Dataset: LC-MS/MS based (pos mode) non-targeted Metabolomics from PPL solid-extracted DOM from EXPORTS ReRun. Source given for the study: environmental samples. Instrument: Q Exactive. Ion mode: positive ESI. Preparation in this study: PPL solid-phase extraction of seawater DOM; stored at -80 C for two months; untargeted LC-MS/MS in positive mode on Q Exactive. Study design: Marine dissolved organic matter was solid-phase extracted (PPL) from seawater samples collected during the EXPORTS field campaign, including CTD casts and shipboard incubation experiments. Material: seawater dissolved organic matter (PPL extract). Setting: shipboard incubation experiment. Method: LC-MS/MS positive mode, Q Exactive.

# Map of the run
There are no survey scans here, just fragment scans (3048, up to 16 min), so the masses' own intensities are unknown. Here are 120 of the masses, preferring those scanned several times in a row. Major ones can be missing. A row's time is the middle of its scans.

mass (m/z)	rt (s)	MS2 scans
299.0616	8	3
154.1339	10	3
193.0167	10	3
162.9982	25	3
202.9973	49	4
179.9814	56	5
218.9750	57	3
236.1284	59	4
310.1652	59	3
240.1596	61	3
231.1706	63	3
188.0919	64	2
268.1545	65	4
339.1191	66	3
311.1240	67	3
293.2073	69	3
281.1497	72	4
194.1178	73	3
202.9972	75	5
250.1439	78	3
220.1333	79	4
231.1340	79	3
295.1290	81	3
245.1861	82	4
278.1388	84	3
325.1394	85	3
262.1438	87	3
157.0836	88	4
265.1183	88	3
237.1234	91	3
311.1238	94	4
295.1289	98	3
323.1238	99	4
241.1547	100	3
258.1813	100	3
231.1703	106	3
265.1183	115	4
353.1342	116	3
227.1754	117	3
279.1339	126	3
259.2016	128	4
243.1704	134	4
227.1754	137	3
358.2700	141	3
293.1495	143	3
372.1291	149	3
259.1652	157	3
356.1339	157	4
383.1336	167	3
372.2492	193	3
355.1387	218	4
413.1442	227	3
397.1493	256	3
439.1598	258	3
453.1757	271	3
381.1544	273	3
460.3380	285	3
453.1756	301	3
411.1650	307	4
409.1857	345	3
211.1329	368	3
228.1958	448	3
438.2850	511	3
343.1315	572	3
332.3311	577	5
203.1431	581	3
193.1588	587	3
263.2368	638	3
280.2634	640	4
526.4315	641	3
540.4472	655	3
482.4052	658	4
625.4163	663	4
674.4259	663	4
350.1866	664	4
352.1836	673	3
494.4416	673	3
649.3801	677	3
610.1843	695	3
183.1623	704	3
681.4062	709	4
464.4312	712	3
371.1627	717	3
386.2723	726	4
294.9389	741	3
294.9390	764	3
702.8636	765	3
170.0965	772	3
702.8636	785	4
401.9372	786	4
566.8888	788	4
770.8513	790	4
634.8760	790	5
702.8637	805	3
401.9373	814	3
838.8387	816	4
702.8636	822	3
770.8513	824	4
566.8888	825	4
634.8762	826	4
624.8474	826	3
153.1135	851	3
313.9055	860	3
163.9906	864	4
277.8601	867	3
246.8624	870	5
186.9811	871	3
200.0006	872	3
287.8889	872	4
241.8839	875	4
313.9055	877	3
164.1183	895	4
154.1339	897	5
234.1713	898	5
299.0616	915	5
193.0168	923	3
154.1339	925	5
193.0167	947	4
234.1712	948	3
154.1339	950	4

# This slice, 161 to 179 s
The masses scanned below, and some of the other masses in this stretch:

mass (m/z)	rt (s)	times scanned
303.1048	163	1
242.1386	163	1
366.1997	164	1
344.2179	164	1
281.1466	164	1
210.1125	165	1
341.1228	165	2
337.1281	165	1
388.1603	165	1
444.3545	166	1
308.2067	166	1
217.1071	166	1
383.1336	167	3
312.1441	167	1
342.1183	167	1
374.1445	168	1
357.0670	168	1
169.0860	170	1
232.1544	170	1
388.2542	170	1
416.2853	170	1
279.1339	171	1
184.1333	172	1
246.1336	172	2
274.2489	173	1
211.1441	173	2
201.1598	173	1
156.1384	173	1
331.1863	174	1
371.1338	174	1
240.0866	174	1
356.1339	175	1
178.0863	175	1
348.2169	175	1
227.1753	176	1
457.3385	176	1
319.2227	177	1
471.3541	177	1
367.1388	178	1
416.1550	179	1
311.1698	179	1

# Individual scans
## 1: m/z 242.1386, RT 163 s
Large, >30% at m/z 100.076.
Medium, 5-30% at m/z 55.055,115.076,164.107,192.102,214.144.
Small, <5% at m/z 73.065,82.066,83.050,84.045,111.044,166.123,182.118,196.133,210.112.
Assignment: Ion formula C12H20NO4+; adduct and structure open.
Peak assignments: 55.055 C4H7+; 73.065 C4H9O+; 82.066 C5H8N+; 83.050 C5H7O+; 100.076 C5H10NO+; 115.076 C6H11O2+; 164.107 C10H14NO+; 192.102 C11H14NO2+; 210.112 C11H16NO3+; 214.144 C11H20NO3+

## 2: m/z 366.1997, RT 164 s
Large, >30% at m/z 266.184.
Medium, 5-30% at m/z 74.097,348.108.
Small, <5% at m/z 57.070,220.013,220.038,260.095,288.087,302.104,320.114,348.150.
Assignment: Ion C16H29N3NaO5+, likely [M+Na]+ of C16H29N3O5; structure open.
Peak assignments: 74.097 C4H12N+; 266.184 C12H25N3NaO2+

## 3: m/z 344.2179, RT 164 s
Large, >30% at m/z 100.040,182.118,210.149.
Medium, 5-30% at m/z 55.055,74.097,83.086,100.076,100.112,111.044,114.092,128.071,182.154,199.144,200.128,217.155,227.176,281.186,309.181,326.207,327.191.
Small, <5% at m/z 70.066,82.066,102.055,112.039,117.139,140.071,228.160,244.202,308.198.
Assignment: Appears at about the same time as scan 2, and the two masses fit one molecule, C16H29N3O5, as [M+Na]+ there and [M+H]+ here. The ion is then C16H30N3O5+.
Peak assignments: 55.055 C4H7+; 74.097 C4H12N+; 83.086 C6H11+; 100.040 C4H6NO2+; 100.076 C5H10NO+; 100.112 C6H14N+; 111.044 C6H7O2+; 114.092 C6H12NO+; 117.139 C6H17N2+; 128.071 C6H10NO2+; 140.071 C7H10NO2+; 182.118 C10H16NO2+; 182.154 C11H20NO+; 199.144 C10H19N2O2+; 200.128 C10H18NO3+; 210.149 C12H20NO2+; 217.155 C10H21N2O3+; 227.176 C12H23N2O2+; 244.202 C12H26N3O2+

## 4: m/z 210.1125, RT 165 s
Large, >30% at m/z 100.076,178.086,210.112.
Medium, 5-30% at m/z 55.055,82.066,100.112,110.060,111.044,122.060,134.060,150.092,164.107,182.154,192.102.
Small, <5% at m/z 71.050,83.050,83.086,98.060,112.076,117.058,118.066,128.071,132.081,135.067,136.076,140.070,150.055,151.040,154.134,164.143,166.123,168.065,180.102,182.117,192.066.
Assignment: Ion formula C11H16NO3+; adduct and structure open.
Peak assignments: 55.055 C4H7+; 82.066 C5H8N+; 100.076 C5H10NO+; 110.060 C6H8NO+; 111.044 C6H7O2+; 122.060 C7H8NO+; 134.060 C8H8NO+; 150.092 C9H12NO+; 164.107 C10H14NO+; 168.065 C8H10NO3+; 178.086 C10H12NO2+; 182.117 C10H16NO2+; 192.102 C11H14NO2+; 210.112 C11H16NO3+ (precursor)

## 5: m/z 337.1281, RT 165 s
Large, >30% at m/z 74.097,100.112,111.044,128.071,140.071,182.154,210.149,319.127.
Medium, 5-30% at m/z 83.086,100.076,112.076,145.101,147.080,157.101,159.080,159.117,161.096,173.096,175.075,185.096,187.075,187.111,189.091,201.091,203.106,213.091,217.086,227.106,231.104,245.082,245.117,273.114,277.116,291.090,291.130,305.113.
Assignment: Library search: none. Formula: undetermined. Losses from the precursor: CH2O2 + H2O to 273.114, C6H10O5 to 175.075, C6H8O6 to 161.096. By mass alone: 147.080 C10H11O+, 140.071 C7H10NO2+, 128.071 C6H10NO2+, 112.076 C6H10NO+, 111.044 C6H7O2+, 100.112 C6H14N+, 100.076 C5H10NO+, 83.086 C6H11+, 74.097 C4H12N+.

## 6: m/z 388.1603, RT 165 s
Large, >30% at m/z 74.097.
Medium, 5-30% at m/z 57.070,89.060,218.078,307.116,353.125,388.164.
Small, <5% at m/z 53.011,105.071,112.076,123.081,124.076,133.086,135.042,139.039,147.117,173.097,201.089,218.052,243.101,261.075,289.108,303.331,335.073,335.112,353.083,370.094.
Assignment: Ion formula C17H26NO9+; adduct and structure open.
Peak assignments: 57.070 C4H9+; 89.060 C4H9O2+; 133.086 C6H13O3+; 289.108 C16H17O5+; 388.164 C17H26NO9+ (precursor)

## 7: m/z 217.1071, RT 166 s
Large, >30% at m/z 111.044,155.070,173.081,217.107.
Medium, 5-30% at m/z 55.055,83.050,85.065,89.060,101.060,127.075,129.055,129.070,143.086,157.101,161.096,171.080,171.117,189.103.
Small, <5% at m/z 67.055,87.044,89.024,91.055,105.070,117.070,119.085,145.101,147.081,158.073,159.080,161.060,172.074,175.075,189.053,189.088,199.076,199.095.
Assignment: Ion C10H17O5+, likely [M+H]+ of C10H16O5; structure open.
Peak assignments: 55.055 C4H7+; 83.050 C5H7O+; 85.065 C5H9O+; 89.060 C4H9O2+; 101.060 C5H9O2+; 111.044 C6H7O2+; 127.075 C7H11O2+; 129.055 C6H9O3+; 155.070 C8H11O3+; 173.081 C8H13O4+; 217.107 C10H17O5+ (precursor)

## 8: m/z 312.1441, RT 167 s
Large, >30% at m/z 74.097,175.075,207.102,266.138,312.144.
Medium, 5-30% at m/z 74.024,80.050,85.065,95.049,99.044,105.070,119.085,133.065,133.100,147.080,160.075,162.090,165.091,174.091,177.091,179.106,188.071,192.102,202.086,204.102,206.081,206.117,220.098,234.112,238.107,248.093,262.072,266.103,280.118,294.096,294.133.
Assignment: Ion C15H22NO6+, likely [M+H]+ of C15H21NO6; structure open.
Peak assignments: 74.024 C2H4NO2+; 74.097 C4H12N+; 80.050 C5H6N+; 85.065 C5H9O+; 95.049 C6H7O+; 99.044 C5H7O2+; 105.070 C8H9+; 119.085 C9H11+; 133.065 C9H9O+; 147.080 C10H11O+; 165.091 C10H13O2+; 174.091 C11H12NO+; 175.075 C11H11O2+; 177.091 C11H13O2+; 192.102 C11H14NO2+; 202.086 C12H12NO2+; 204.102 C12H14NO2+; 206.117 C12H16NO2+; 207.102 C12H15O3+; 220.098 C12H14NO3+; 234.112 C13H16NO3+; 248.093 C13H14NO4+; 266.103 C13H16NO5+; 312.144 C15H22NO6+ (precursor)
Structure candidates for C15H21NO6 [M+H]+, most likely first: Domoic acid, CC(=CC=CC(C)C(=O)O)C1CNC(C(=O)O)C1CC(=O)O, p=40%; not listed, p=60%

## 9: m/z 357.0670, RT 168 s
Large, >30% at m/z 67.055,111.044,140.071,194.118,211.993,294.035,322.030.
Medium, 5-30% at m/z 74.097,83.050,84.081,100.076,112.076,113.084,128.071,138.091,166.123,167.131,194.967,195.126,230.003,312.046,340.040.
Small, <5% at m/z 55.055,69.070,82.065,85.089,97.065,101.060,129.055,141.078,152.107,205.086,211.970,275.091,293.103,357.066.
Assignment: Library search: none. Candidate ion formulas, none certain: C14H18N2O5PS+, score 0.78; C15H18ClN2O4S+, score 0.18. The first would be C14H17N2O5PS as [M+H]+. Under C14H18N2O5PS+: assigned product ions: 340.040 C14H15NO5PS+, 322.030 C14H13NO4PS+, 312.046 C13H15NO4PS+, 294.035 C13H13NO3PS+, 194.118 C11H16NO2+, 166.123 C10H16NO+, 152.107 C9H14NO+, 140.071 C7H10NO2+, 138.091 C8H12NO+, 128.071 C6H10NO2+, 112.076 C6H10NO+, 111.044 C6H7O2+, 100.076 C5H10NO+, 84.081 C5H10N+, 83.050 C5H7O+, 82.065 C5H8N+, 74.097 C4H12N+, 67.055 C5H7+. Losses from the precursor: NH3 to 340.040, H2O + NH3 to 322.030, CH3NO to 312.046.

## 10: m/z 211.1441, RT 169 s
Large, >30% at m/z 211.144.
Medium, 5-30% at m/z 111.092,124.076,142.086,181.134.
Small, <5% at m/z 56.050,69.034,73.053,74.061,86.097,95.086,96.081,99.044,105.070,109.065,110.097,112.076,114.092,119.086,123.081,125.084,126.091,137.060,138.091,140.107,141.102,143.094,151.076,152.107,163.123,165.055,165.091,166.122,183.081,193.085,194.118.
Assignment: Tentative composition C11H19N2O2+.
Peak assignments: 56.050 C3H6N+; 69.034 C4H5O+; 74.061 C3H8NO+; 86.097 C5H12N+; 95.086 C7H11+; 96.081 C6H10N+; 99.044 C5H7O2+; 105.070 C8H9+; 109.065 C7H9O+; 110.097 C7H12N+; 111.092 C6H11N2+; 112.076 C6H10NO+; 114.092 C6H12NO+; 119.086 C9H11+; 123.081 C8H11O+; 124.076 C7H10NO+; 126.091 C7H12NO+; 137.060 C8H9O2+; 138.091 C8H12NO+; 140.107 C8H14NO+; 141.102 C7H13N2O+; 142.086 C7H12NO2+; 151.076 C9H11O2+; 152.107 C9H14NO+; 163.123 C10H15N2+; 165.091 C10H13O2+; 166.122 C10H16NO+; 181.134 C10H17N2O+; 194.118 C11H16NO2+; 211.144 C11H19N2O2+ (precursor)

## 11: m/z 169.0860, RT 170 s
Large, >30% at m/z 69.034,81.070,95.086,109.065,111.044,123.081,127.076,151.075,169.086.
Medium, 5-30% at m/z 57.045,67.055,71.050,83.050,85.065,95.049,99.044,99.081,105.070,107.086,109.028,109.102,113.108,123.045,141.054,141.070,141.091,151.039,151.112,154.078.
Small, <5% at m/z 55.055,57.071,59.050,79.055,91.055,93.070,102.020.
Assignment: Ion formula C9H13O3+; adduct and structure open.
Peak assignments: 55.055 C4H7+; 57.071 C4H9+; 59.050 C3H7O+; 67.055 C5H7+; 69.034 C4H5O+; 71.050 C4H7O+; 81.070 C6H9+; 83.050 C5H7O+; 85.065 C5H9O+; 91.055 C7H7+; 93.070 C7H9+; 95.049 C6H7O+; 95.086 C7H11+; 99.044 C5H7O2+; 99.081 C6H11O+; 105.070 C8H9+; 107.086 C8H11+; 109.028 C6H5O2+; 109.065 C7H9O+; 111.044 C6H7O2+; 123.045 C7H7O2+; 123.081 C8H11O+; 127.076 C7H11O2+; 141.054 C7H9O3+; 141.091 C8H13O2+; 151.075 C9H11O2+; 169.086 C9H13O3+ (precursor)
Structure candidates for C9H12O3 [M+H]+, most likely first: 3-methyl-2-(3-oxobutyl)-2H-furan-5-one, CC(=O)CCC1OC(=O)C=C1C, p=18%; Epoxyoxophorone, CC1(C)CC(=O)C2OC2(C)C1=O, p=4%; 2-(3-oxobutyl)cyclopentane-1,3-dione, CC(=O)CCC1C(=O)CCC1=O, p=3%; CC(=O)CCC1=C(C)COC1=O (in silico), p=3%; not listed, p=72%

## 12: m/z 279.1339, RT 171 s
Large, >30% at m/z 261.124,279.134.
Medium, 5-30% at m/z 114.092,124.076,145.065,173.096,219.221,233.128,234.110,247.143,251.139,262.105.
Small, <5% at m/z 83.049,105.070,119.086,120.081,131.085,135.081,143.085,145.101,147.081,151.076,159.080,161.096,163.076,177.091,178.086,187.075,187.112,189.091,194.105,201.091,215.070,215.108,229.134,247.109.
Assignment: Tentative composition C14H19N2O4+.
Peak assignments: 105.070 C8H9+; 114.092 C6H12NO+; 119.086 C9H11+; 120.081 C8H10N+; 124.076 C7H10NO+; 135.081 C9H11O+; 143.085 C11H11+; 145.065 C10H9O+; 145.101 C11H13+; 147.081 C10H11O+; 151.076 C9H11O2+; 159.080 C11H11O+; 161.096 C11H13O+; 163.076 C10H11O2+; 173.096 C12H13O+; 177.091 C11H13O2+; 178.086 C10H12NO2+; 187.075 C12H11O2+; 187.112 C13H15O+; 189.091 C12H13O2+; 251.139 C13H19N2O3+; 261.124 C14H17N2O3+; 279.134 C14H19N2O4+ (precursor)

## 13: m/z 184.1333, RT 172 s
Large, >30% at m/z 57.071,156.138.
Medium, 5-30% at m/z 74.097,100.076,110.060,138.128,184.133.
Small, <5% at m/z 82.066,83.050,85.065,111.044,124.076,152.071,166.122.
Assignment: Ion formula C10H18NO2+; adduct and structure open.
Peak assignments: 57.071 C4H9+; 74.097 C4H12N+; 85.065 C5H9O+; 100.076 C5H10NO+; 110.060 C6H8NO+; 124.076 C7H10NO+; 138.128 C9H16N+; 156.138 C9H18NO+; 184.133 C10H18NO2+ (precursor)

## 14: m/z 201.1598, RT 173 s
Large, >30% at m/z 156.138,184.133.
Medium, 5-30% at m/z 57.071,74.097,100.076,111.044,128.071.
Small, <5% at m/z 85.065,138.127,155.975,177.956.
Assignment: Ion formula C10H21N2O2+; adduct and structure open.
Peak assignments: 57.071 C4H9+; 74.097 C4H12N+; 85.065 C5H9O+; 100.076 C5H10NO+; 128.071 C6H10NO2+; 156.138 C9H18NO+; 184.133 C10H18NO2+

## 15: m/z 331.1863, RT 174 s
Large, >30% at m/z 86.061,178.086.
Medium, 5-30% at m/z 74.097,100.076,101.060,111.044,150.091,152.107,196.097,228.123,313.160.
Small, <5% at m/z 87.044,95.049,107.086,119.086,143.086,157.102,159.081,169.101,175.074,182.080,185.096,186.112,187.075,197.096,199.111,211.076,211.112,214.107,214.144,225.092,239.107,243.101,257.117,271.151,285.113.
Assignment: Ion C15H27N2O6+, likely [M+H]+ of C15H26N2O6; structure open.
Peak assignments: 74.097 C4H12N+; 86.061 C4H8NO+; 100.076 C5H10NO+; 101.060 C5H9O2+; 111.044 C6H7O2+; 150.091 C9H12NO+; 152.107 C9H14NO+; 178.086 C10H12NO2+; 196.097 C10H14NO3+; 228.123 C11H18NO4+

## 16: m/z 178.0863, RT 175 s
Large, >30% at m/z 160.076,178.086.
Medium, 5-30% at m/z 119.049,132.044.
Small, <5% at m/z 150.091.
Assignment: Ion formula C10H12NO2+; adduct and structure open.
Peak assignments: 119.049 C8H7O+; 132.044 C8H6NO+; 160.076 C10H10NO+; 178.086 C10H12NO2+ (precursor)

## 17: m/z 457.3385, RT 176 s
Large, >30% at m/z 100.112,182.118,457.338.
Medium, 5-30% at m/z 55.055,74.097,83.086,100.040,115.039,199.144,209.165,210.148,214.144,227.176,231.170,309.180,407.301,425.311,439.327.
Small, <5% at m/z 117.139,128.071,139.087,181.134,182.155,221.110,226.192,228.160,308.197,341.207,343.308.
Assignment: Ion C23H45N4O5+, likely [M+H]+ of C23H44N4O5; structure open.
Peak assignments: 55.055 C4H7+; 74.097 C4H12N+; 83.086 C6H11+; 100.040 C4H6NO2+; 100.112 C6H14N+; 115.039 C5H7O3+; 182.118 C10H16NO2+; 199.144 C10H19N2O2+; 209.165 C12H21N2O+; 210.148 C12H20NO2+; 214.144 C11H20NO3+; 227.176 C12H23N2O2+; 231.170 C11H23N2O3+; 457.338 C23H45N4O5+ (precursor)
Structure candidates for C23H44N4O5 [M+H]+, most likely first: COC(=O)CCC(=O)NCCCCCCNC(=O)CCCCC(=O)NCCCCCCN (in silico), p=16%; not listed, p=84%

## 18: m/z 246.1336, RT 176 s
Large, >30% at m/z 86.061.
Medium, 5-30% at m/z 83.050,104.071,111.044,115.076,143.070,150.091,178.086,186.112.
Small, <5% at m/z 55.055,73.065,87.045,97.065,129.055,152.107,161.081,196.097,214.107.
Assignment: Ion C11H20NO5+, likely [M+H]+ of C11H19NO5; structure open.
Peak assignments: 55.055 C4H7+; 83.050 C5H7O+; 86.061 C4H8NO+; 104.071 C4H10NO2+; 111.044 C6H7O2+; 115.076 C6H11O2+; 129.055 C6H9O3+; 143.070 C7H11O3+; 150.091 C9H12NO+; 178.086 C10H12NO2+; 186.112 C9H16NO3+
Structure candidates for C11H19NO5 [M+H]+, most likely first: O=C(O)CCCCCC(=O)NCCCC(=O)O (in silico), p=20%; not listed, p=80%

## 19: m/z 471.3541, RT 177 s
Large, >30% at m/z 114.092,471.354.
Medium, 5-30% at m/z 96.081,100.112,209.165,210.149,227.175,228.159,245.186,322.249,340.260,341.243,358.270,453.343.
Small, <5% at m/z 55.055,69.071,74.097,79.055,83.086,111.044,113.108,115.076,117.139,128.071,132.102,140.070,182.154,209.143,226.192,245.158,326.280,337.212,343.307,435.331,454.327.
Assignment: Ion C24H47N4O5+, likely [M+H]+ of C24H46N4O5; structure open.
Peak assignments: 69.071 C5H9+; 74.097 C4H12N+; 83.086 C6H11+; 96.081 C6H10N+; 100.112 C6H14N+; 113.108 C6H13N2+; 114.092 C6H12NO+; 128.071 C6H10NO2+; 132.102 C6H14NO2+; 182.154 C11H20NO+; 209.165 C12H21N2O+; 210.149 C12H20NO2+; 226.192 C12H24N3O+; 227.175 C12H23N2O2+; 228.159 C12H22NO3+; 245.186 C12H25N2O3+; 322.249 C18H32N3O2+; 340.260 C18H34N3O3+; 341.243 C18H33N2O4+; 343.307 C18H39N4O2+; 358.270 C18H36N3O4+; 453.343 C24H45N4O4+; 471.354 C24H47N4O5+ (precursor)

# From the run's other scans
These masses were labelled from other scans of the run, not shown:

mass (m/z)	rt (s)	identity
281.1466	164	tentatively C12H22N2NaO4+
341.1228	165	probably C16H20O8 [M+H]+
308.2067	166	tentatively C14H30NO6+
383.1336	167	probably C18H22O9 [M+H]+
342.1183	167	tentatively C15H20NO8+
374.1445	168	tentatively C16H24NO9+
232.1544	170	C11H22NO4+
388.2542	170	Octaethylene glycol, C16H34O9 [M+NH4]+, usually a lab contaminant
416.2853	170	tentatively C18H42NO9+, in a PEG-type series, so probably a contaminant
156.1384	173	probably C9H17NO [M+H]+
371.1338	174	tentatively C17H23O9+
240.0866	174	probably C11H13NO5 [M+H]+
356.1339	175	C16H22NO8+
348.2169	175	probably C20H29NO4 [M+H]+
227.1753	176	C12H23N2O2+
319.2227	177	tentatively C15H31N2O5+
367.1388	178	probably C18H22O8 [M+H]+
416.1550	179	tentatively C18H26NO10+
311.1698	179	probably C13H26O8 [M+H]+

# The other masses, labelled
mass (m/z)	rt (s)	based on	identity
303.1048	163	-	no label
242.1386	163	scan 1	C12H20NO4+
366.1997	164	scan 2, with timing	probably [M+Na]+ of the molecule that gives 344.2179 (C16H29N3O5)
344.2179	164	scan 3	probably C16H29N3O5 [M+H]+
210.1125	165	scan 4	C11H16NO3+
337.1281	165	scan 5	no label
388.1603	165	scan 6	C17H26NO9+
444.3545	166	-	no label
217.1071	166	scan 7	probably C10H16O5 [M+H]+
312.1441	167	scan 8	probably C15H21NO6 [M+H]+
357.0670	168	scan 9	no label
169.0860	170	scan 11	C9H13O3+
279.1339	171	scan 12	tentatively C14H19N2O4+
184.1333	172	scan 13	C10H18NO2+
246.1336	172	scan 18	probably C11H19NO5 [M+H]+
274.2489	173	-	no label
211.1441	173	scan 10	tentatively C11H19N2O2+
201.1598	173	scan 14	C10H21N2O2+
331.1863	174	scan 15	probably C15H26N2O6 [M+H]+
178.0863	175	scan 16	C10H12NO2+
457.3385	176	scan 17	probably C23H44N4O5 [M+H]+
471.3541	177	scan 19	probably C24H46N4O5 [M+H]+

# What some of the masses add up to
- At 164 s, 2 masses probably come from one molecule, C16H29N3O5: 344.2179 [M+H]+ and 366.1997 [M+Na]+.